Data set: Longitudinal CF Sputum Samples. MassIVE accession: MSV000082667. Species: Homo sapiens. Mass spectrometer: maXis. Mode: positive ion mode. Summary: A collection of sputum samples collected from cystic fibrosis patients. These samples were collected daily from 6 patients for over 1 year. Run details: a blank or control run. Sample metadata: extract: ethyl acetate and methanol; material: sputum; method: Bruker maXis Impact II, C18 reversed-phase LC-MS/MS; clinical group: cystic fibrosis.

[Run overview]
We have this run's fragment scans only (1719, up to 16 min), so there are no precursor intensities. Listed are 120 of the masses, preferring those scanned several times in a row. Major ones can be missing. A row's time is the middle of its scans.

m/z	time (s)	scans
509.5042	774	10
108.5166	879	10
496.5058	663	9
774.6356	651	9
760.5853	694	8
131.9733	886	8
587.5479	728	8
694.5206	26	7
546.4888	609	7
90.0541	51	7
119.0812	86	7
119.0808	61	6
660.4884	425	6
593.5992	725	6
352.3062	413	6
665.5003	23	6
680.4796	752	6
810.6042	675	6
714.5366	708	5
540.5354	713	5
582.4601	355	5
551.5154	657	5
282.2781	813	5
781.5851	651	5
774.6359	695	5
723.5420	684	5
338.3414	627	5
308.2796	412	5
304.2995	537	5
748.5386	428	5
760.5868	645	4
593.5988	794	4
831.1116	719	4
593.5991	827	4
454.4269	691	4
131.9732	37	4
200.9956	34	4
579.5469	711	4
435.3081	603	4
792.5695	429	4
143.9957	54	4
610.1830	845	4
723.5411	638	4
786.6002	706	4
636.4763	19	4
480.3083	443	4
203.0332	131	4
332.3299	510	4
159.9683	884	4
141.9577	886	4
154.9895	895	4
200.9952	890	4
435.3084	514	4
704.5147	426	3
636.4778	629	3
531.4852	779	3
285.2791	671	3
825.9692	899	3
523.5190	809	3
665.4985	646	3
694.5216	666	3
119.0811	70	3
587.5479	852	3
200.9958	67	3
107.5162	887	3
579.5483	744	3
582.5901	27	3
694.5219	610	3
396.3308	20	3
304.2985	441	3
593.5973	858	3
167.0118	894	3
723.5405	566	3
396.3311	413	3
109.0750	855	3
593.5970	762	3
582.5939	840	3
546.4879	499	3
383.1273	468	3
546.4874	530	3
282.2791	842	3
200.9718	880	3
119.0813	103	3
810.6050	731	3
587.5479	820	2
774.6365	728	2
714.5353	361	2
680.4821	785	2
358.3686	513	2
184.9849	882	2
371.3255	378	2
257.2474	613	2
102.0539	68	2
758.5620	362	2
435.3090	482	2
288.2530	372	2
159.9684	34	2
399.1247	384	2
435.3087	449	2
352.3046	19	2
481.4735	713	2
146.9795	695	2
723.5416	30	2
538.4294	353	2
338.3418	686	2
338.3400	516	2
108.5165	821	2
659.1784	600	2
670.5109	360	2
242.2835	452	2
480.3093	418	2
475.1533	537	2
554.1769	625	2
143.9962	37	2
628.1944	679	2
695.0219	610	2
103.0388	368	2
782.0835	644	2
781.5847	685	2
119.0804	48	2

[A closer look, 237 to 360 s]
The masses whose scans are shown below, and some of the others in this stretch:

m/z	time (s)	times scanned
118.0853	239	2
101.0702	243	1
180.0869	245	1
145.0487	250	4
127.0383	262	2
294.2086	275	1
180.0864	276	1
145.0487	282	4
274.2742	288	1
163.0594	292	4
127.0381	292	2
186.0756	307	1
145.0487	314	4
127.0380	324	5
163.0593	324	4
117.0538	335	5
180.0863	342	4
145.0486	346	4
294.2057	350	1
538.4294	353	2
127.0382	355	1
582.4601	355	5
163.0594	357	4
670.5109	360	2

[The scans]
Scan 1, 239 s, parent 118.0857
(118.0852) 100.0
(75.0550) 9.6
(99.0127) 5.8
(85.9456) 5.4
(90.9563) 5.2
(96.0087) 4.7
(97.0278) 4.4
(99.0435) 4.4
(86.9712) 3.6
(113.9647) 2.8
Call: Ion formula probably C5H12NO2+.

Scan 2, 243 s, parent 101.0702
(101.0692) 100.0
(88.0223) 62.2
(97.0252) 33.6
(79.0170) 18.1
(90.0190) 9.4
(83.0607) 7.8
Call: C4H9N2O+; most likely C4H8N2O as [M+H]+. No structure assigned.

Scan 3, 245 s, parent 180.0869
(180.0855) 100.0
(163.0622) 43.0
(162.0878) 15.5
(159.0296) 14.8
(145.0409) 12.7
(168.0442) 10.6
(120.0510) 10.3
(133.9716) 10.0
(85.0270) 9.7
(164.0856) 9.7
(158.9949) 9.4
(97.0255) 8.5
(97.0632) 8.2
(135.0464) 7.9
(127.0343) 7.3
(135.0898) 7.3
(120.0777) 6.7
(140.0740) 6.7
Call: Not annotated.

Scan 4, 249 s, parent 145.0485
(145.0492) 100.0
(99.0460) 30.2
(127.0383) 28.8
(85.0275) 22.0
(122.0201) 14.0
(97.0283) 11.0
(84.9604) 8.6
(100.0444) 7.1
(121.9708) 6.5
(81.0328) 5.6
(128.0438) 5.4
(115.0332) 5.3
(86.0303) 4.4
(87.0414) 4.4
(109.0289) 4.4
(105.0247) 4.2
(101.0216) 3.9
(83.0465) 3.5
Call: Composition C6H9O4+; not identified further. This scan alone may not settle the call.

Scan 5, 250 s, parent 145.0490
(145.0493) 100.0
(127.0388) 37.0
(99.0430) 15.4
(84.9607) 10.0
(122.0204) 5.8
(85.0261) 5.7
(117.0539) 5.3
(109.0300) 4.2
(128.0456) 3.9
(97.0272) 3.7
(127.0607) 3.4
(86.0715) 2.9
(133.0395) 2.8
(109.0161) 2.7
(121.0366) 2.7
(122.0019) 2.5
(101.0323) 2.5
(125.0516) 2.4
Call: Composition C6H9O4+; not identified further. Confidence 0.98.
Peaks:
  m/z 97.0272 C5H5O2+ (loss of CH4O2)
  m/z 99.0430 C5H7O2+ (loss of CH2O2)
  m/z 117.0539 C5H9O3+ (loss of CO)
  m/z 127.0388 C6H7O3+ (loss of H2O)
  m/z 145.0493 C6H9O4+ precursor

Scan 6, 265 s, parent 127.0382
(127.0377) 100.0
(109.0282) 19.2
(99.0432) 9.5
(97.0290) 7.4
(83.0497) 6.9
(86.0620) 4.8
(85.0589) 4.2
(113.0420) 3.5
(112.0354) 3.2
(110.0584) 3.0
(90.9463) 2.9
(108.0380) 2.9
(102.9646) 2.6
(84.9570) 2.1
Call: Ion formula probably C6H7O3+. Confidence 0.76.
Peaks:
  m/z 83.0497 C5H7O+ (loss of CO2)
  m/z 97.0290 C5H5O2+ (loss of CH2O)
  m/z 99.0432 C5H7O2+ (loss of CO)
  m/z 109.0282 C6H5O2+ (loss of H2O)
  m/z 127.0377 C6H7O3+ precursor

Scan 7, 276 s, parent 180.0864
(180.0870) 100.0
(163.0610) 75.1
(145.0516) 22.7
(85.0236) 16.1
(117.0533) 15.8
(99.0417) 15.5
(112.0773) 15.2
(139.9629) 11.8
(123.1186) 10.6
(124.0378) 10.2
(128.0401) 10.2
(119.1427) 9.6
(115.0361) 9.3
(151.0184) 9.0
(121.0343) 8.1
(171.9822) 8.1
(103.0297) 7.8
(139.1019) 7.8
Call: Ion formula probably C6H14NO5+.

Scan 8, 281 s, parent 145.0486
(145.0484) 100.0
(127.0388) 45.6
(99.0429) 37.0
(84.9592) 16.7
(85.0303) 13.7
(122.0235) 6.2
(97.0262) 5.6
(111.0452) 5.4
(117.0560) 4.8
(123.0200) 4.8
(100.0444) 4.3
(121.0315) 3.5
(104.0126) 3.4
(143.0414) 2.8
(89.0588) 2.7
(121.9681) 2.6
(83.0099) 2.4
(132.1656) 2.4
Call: Losses from the precursor: H2O to 127.0388, CH2O2 to 99.0429. Fragments with one fitting formula: 89.0588 C4H9O2+.

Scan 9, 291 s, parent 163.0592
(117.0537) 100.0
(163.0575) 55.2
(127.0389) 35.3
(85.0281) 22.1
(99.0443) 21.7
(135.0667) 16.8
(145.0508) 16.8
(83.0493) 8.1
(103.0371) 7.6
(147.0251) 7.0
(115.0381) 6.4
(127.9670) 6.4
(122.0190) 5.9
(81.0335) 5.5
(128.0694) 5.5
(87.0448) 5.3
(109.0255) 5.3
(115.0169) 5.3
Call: Losses from the precursor: 2 H2O to 127.0389, CH2O2 to 117.0537, CH2O2 + H2O to 99.0443. Fragments with one fitting formula: 117.0537 C5H9O3+, 87.0448 C4H7O2+, 85.0281 C4H5O2+.

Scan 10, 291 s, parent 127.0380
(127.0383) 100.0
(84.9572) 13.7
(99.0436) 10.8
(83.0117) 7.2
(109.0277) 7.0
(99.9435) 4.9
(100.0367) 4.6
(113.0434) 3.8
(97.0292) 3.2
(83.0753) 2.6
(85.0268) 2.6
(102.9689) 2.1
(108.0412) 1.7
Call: Ion formula probably C6H7O3+. May be an in-source fragment.

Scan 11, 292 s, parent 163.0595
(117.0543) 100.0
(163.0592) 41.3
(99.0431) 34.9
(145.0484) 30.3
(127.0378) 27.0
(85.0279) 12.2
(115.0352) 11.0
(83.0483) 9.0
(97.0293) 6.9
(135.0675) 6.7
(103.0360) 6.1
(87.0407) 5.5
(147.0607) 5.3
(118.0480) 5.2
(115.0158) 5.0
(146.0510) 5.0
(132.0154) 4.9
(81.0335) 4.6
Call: Composition C6H11O5+; not identified further. Confidence 1.00.
Peaks:
  m/z 81.0335 C5H5O+
  m/z 83.0483 C5H7O+ (loss of CH4O4)
  m/z 85.0279 C4H5O2+ (loss of C2H6O3)
  m/z 97.0293 C5H5O2+
  m/z 99.0431 C5H7O2+ (loss of CH2O2 + H2O)
  m/z 117.0543 C5H9O3+ (loss of CH2O2)
  m/z 127.0378 C6H7O3+ (loss of 2 H2O)
  m/z 145.0484 C6H9O4+ (loss of H2O)
  m/z 163.0592 C6H11O5+ precursor

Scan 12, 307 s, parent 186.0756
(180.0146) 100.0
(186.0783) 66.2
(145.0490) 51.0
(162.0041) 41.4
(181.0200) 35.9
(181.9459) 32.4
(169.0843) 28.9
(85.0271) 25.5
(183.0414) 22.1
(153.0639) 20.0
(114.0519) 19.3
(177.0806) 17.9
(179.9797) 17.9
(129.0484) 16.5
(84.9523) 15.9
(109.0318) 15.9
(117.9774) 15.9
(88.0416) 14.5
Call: Ion formula probably C8H12NO4+. This spectrum alone may not be enough to confirm it.

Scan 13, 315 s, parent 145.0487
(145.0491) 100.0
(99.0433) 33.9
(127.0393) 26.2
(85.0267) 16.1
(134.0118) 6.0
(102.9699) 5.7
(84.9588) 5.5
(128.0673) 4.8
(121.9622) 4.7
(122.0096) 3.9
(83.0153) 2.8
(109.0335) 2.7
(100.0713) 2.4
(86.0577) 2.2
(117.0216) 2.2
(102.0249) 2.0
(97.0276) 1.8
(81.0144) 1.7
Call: Ion formula probably C6H9O4+. Another ion of the same compound would help confirm this. Confidence 0.60.
Peaks:
  m/z 85.0267 C4H5O2+ (loss of C2H4O2)
  m/z 97.0276 C5H5O2+ (loss of CH4O2)
  m/z 99.0433 C5H7O2+ (loss of CH2O2)
  m/z 127.0393 C6H7O3+ (loss of H2O)
  m/z 145.0491 C6H9O4+ precursor

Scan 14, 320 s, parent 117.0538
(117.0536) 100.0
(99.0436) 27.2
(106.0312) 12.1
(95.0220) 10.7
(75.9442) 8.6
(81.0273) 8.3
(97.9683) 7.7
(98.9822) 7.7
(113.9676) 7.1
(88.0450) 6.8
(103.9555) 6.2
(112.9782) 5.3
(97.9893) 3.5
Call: Ion formula probably C5H9O3+. May be an in-source fragment.

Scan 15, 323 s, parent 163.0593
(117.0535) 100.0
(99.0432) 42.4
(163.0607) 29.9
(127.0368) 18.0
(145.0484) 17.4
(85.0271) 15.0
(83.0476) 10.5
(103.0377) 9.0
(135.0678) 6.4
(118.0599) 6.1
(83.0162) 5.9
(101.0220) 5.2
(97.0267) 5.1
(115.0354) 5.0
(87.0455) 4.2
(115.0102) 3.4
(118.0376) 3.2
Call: Composition C6H11O5+; not identified further. Confidence 1.00.
Peaks:
  m/z 83.0476 C5H7O+ (loss of CH4O4)
  m/z 85.0271 C4H5O2+ (loss of C2H6O3)
  m/z 97.0267 C5H5O2+
  m/z 99.0432 C5H7O2+ (loss of CH2O2 + H2O)
  m/z 101.0220 C4H5O3+ (loss of C2H6O2)
  m/z 103.0377 C4H7O3+ (loss of C2H4O2)
  m/z 117.0535 C5H9O3+ (loss of CH2O2)
  m/z 145.0484 C6H9O4+ (loss of H2O)
  m/z 163.0607 C6H11O5+ precursor

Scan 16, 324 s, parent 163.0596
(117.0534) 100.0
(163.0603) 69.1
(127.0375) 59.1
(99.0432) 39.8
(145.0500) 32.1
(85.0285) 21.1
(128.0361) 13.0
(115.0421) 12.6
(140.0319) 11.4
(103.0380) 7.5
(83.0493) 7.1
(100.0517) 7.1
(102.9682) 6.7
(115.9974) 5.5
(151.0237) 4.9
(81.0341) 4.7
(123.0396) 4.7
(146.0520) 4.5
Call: Composition C6H11O5+; not identified further. Confidence 1.00.
Peaks:
  m/z 81.0341 C5H5O+
  m/z 83.0493 C5H7O+ (loss of CH4O4)
  m/z 85.0285 C4H5O2+ (loss of C2H6O3)
  m/z 99.0432 C5H7O2+ (loss of CH2O2 + H2O)
  m/z 103.0380 C4H7O3+ (loss of C2H4O2)
  m/z 117.0534 C5H9O3+ (loss of CH2O2)
  m/z 127.0375 C6H7O3+ (loss of 2 H2O)
  m/z 145.0500 C6H9O4+ (loss of H2O)
  m/z 163.0603 C6H11O5+ precursor

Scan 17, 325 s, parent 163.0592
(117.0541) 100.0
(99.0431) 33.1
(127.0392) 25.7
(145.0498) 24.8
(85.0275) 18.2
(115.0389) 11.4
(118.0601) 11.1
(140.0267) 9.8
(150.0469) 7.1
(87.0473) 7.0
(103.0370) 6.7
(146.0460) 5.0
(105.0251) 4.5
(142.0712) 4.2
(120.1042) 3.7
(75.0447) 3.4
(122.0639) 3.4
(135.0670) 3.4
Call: Composition C6H11O5+; not identified further. Confidence 1.00.
Peaks:
  m/z 85.0275 C4H5O2+ (loss of C2H6O3)
  m/z 99.0431 C5H7O2+ (loss of CH2O2 + H2O)
  m/z 115.0389 C5H7O3+ (loss of CH4O2)
  m/z 117.0541 C5H9O3+ (loss of CH2O2)
  m/z 127.0392 C6H7O3+ (loss of 2 H2O)
  m/z 145.0498 C6H9O4+ (loss of H2O)

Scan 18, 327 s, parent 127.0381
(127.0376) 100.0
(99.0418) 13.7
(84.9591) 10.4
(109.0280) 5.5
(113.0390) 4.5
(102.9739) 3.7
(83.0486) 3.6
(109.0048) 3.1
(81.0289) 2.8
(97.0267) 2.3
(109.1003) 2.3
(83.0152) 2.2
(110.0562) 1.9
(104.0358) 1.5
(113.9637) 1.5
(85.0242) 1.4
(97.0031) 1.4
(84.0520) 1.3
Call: Ion formula probably C6H7O3+. This scan alone may not settle the call.

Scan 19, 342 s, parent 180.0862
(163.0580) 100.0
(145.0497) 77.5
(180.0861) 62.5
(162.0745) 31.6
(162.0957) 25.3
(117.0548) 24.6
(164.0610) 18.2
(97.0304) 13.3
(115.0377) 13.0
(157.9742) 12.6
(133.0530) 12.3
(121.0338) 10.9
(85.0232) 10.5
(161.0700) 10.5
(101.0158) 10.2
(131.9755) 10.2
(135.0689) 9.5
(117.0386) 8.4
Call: Composition C6H14NO5+; not identified further.

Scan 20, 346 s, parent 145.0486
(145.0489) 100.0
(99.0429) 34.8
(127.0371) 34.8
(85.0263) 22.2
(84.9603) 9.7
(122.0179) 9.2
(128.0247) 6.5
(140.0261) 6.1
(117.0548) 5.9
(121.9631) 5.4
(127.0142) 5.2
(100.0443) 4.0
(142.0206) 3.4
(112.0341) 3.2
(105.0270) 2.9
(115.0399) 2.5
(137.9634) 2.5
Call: Composition C6H9O4+; not identified further. This scan alone may not settle the call.

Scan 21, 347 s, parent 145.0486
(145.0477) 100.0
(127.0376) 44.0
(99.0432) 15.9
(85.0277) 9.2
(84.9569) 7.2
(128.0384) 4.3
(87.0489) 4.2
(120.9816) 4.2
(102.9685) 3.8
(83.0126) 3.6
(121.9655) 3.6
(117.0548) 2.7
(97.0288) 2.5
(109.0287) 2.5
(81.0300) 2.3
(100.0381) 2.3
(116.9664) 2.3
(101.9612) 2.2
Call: Composition C6H9O4+; not identified further. Confidence 1.00.
Peaks:
  m/z 83.0126 C4H3O2+ (loss of C2H6O2)
  m/z 85.0277 C4H5O2+ (loss of C2H4O2)
  m/z 97.0288 C5H5O2+ (loss of CH4O2)
  m/z 99.0432 C5H7O2+ (loss of CH2O2)
  m/z 109.0287 C6H5O2+ (loss of 2 H2O)
  m/z 117.0548 C5H9O3+ (loss of CO)
  m/z 127.0376 C6H7O3+ (loss of H2O)
  m/z 145.0477 C6H9O4+ precursor

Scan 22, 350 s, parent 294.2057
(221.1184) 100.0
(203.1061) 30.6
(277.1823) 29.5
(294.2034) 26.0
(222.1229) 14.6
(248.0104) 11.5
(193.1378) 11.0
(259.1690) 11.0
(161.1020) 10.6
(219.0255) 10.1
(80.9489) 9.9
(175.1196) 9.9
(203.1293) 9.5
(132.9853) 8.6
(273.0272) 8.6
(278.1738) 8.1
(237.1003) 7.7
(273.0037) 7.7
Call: Ion formula probably C17H28NO3+.

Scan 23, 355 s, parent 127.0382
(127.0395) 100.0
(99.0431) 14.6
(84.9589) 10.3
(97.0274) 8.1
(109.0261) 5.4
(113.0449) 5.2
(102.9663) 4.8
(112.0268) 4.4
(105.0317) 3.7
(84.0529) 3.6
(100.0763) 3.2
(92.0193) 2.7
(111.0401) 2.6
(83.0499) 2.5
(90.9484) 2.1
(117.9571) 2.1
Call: Ion formula probably C6H7O3+.

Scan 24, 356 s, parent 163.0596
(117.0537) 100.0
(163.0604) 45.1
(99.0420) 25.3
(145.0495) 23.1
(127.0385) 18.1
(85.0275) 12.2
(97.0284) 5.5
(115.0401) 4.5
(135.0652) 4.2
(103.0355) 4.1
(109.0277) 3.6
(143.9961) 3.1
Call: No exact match. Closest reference: adipic acid, O=C(O)CCCCC(=O)O ([M+H]+ 147.0652), shifted by +15.9949 (+O). (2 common, 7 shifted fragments) So [M+H]+ of C6H10O5. Treat the relationship as a lead only.
Peaks:
  m/z 85.0275 C4H5O2+ (loss of C2H6O3)
  m/z 117.0537 C5H9O3+ (loss of CH2O2)
  m/z 127.0385 C6H7O3+ (loss of 2 H2O)
  m/z 145.0495 C6H9O4+ (loss of H2O)
  m/z 163.0604 C6H11O5+ precursor

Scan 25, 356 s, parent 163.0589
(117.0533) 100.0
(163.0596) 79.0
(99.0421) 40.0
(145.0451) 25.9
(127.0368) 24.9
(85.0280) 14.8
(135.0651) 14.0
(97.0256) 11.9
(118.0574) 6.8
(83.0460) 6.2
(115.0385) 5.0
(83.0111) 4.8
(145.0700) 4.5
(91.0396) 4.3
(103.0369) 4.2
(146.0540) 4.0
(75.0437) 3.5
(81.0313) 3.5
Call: Composition C6H11O5+; not identified further. This scan alone may not settle the call. Confidence 0.90.
Peaks:
  m/z 83.0111 C4H3O2+
  m/z 85.0280 C4H5O2+ (loss of C2H6O3)
  m/z 91.0396 C3H7O3+ (loss of C3H4O2)
  m/z 115.0385 C5H7O3+ (loss of CH4O2)
  m/z 117.0533 C5H9O3+ (loss of CH2O2)
  m/z 135.0651 C5H11O4+ (loss of CO)
  m/z 163.0596 C6H11O5+ precursor

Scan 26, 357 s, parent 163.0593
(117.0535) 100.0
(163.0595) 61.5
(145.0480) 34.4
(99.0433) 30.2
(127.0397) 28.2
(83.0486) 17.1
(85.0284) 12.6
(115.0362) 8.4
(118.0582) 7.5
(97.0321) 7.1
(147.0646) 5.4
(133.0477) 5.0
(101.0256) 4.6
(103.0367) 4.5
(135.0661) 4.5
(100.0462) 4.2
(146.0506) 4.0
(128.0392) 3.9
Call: Composition C6H11O5+; not identified further. Confidence 1.00.
Peaks:
  m/z 83.0486 C5H7O+ (loss of CH4O4)
  m/z 85.0284 C4H5O2+ (loss of C2H6O3)
  m/z 99.0433 C5H7O2+ (loss of CH2O2 + H2O)
  m/z 117.0535 C5H9O3+ (loss of CH2O2)
  m/z 127.0397 C6H7O3+ (loss of 2 H2O)
  m/z 133.0477 C5H9O4+ (loss of CH2O)
  m/z 135.0661 C5H11O4+ (loss of CO)
  m/z 145.0480 C6H9O4+ (loss of H2O)
  m/z 163.0595 C6H11O5+ precursor

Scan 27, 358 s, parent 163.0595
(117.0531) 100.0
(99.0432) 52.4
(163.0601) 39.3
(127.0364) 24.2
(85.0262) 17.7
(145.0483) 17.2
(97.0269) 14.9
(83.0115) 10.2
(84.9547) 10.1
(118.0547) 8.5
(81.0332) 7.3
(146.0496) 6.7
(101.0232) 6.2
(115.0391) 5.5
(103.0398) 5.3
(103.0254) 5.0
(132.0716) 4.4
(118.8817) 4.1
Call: Composition C6H11O5+; not identified further. Confidence 1.00.
Peaks:
  m/z 81.0332 C5H5O+
  m/z 83.0115 C4H3O2+
  m/z 97.0269 C5H5O2+
  m/z 99.0432 C5H7O2+ (loss of CH2O2 + H2O)
  m/z 101.0232 C4H5O3+ (loss of C2H6O2)
  m/z 103.0398 C4H7O3+ (loss of C2H4O2)
  m/z 115.0391 C5H7O3+ (loss of CH4O2)
  m/z 117.0531 C5H9O3+ (loss of CH2O2)
  m/z 145.0483 C6H9O4+ (loss of H2O)
  m/z 163.0601 C6H11O5+ precursor

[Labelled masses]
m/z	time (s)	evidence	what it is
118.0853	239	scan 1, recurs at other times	tentatively C5H12NO2+ (perhaps background, or a peak's tail)
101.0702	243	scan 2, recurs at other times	probably C4H8N2O [M+H]+ (perhaps background, or a peak's tail)
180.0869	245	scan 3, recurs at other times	unknown (perhaps background, or a peak's tail)
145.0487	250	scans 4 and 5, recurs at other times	probably C6H9O4+ (perhaps background, or a peak's tail)
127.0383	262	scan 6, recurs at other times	tentatively C6H7O3+ (perhaps background, or a peak's tail)
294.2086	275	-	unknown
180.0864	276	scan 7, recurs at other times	tentatively C6H14NO5+ (perhaps background, or a peak's tail)
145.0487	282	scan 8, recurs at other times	unknown (perhaps background, or a peak's tail)
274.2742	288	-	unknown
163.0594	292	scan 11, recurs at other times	C6H11O5+ (perhaps background, or a peak's tail)
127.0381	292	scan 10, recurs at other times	tentatively C6H7O3+ (perhaps background, or a peak's tail)
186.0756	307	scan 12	tentatively C8H12NO4+
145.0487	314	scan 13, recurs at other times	tentatively C6H9O4+ (perhaps background, or a peak's tail)
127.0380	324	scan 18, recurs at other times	tentatively C6H7O3+ (perhaps background, or a peak's tail)
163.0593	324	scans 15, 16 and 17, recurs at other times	C6H11O5+ (perhaps background, or a peak's tail)
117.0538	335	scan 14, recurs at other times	tentatively C5H9O3+ (perhaps background, or a peak's tail)
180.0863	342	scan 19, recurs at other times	probably C6H14NO5+ (perhaps background, or a peak's tail)
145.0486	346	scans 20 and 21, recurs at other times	probably C6H9O4+ (perhaps background, or a peak's tail)
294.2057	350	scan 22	tentatively C17H28NO3+
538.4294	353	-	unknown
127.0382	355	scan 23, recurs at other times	tentatively C6H7O3+ (perhaps background, or a peak's tail)
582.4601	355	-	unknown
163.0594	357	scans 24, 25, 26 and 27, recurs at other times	probably C6H10O5 [M+H]+ (perhaps background, or a peak's tail)
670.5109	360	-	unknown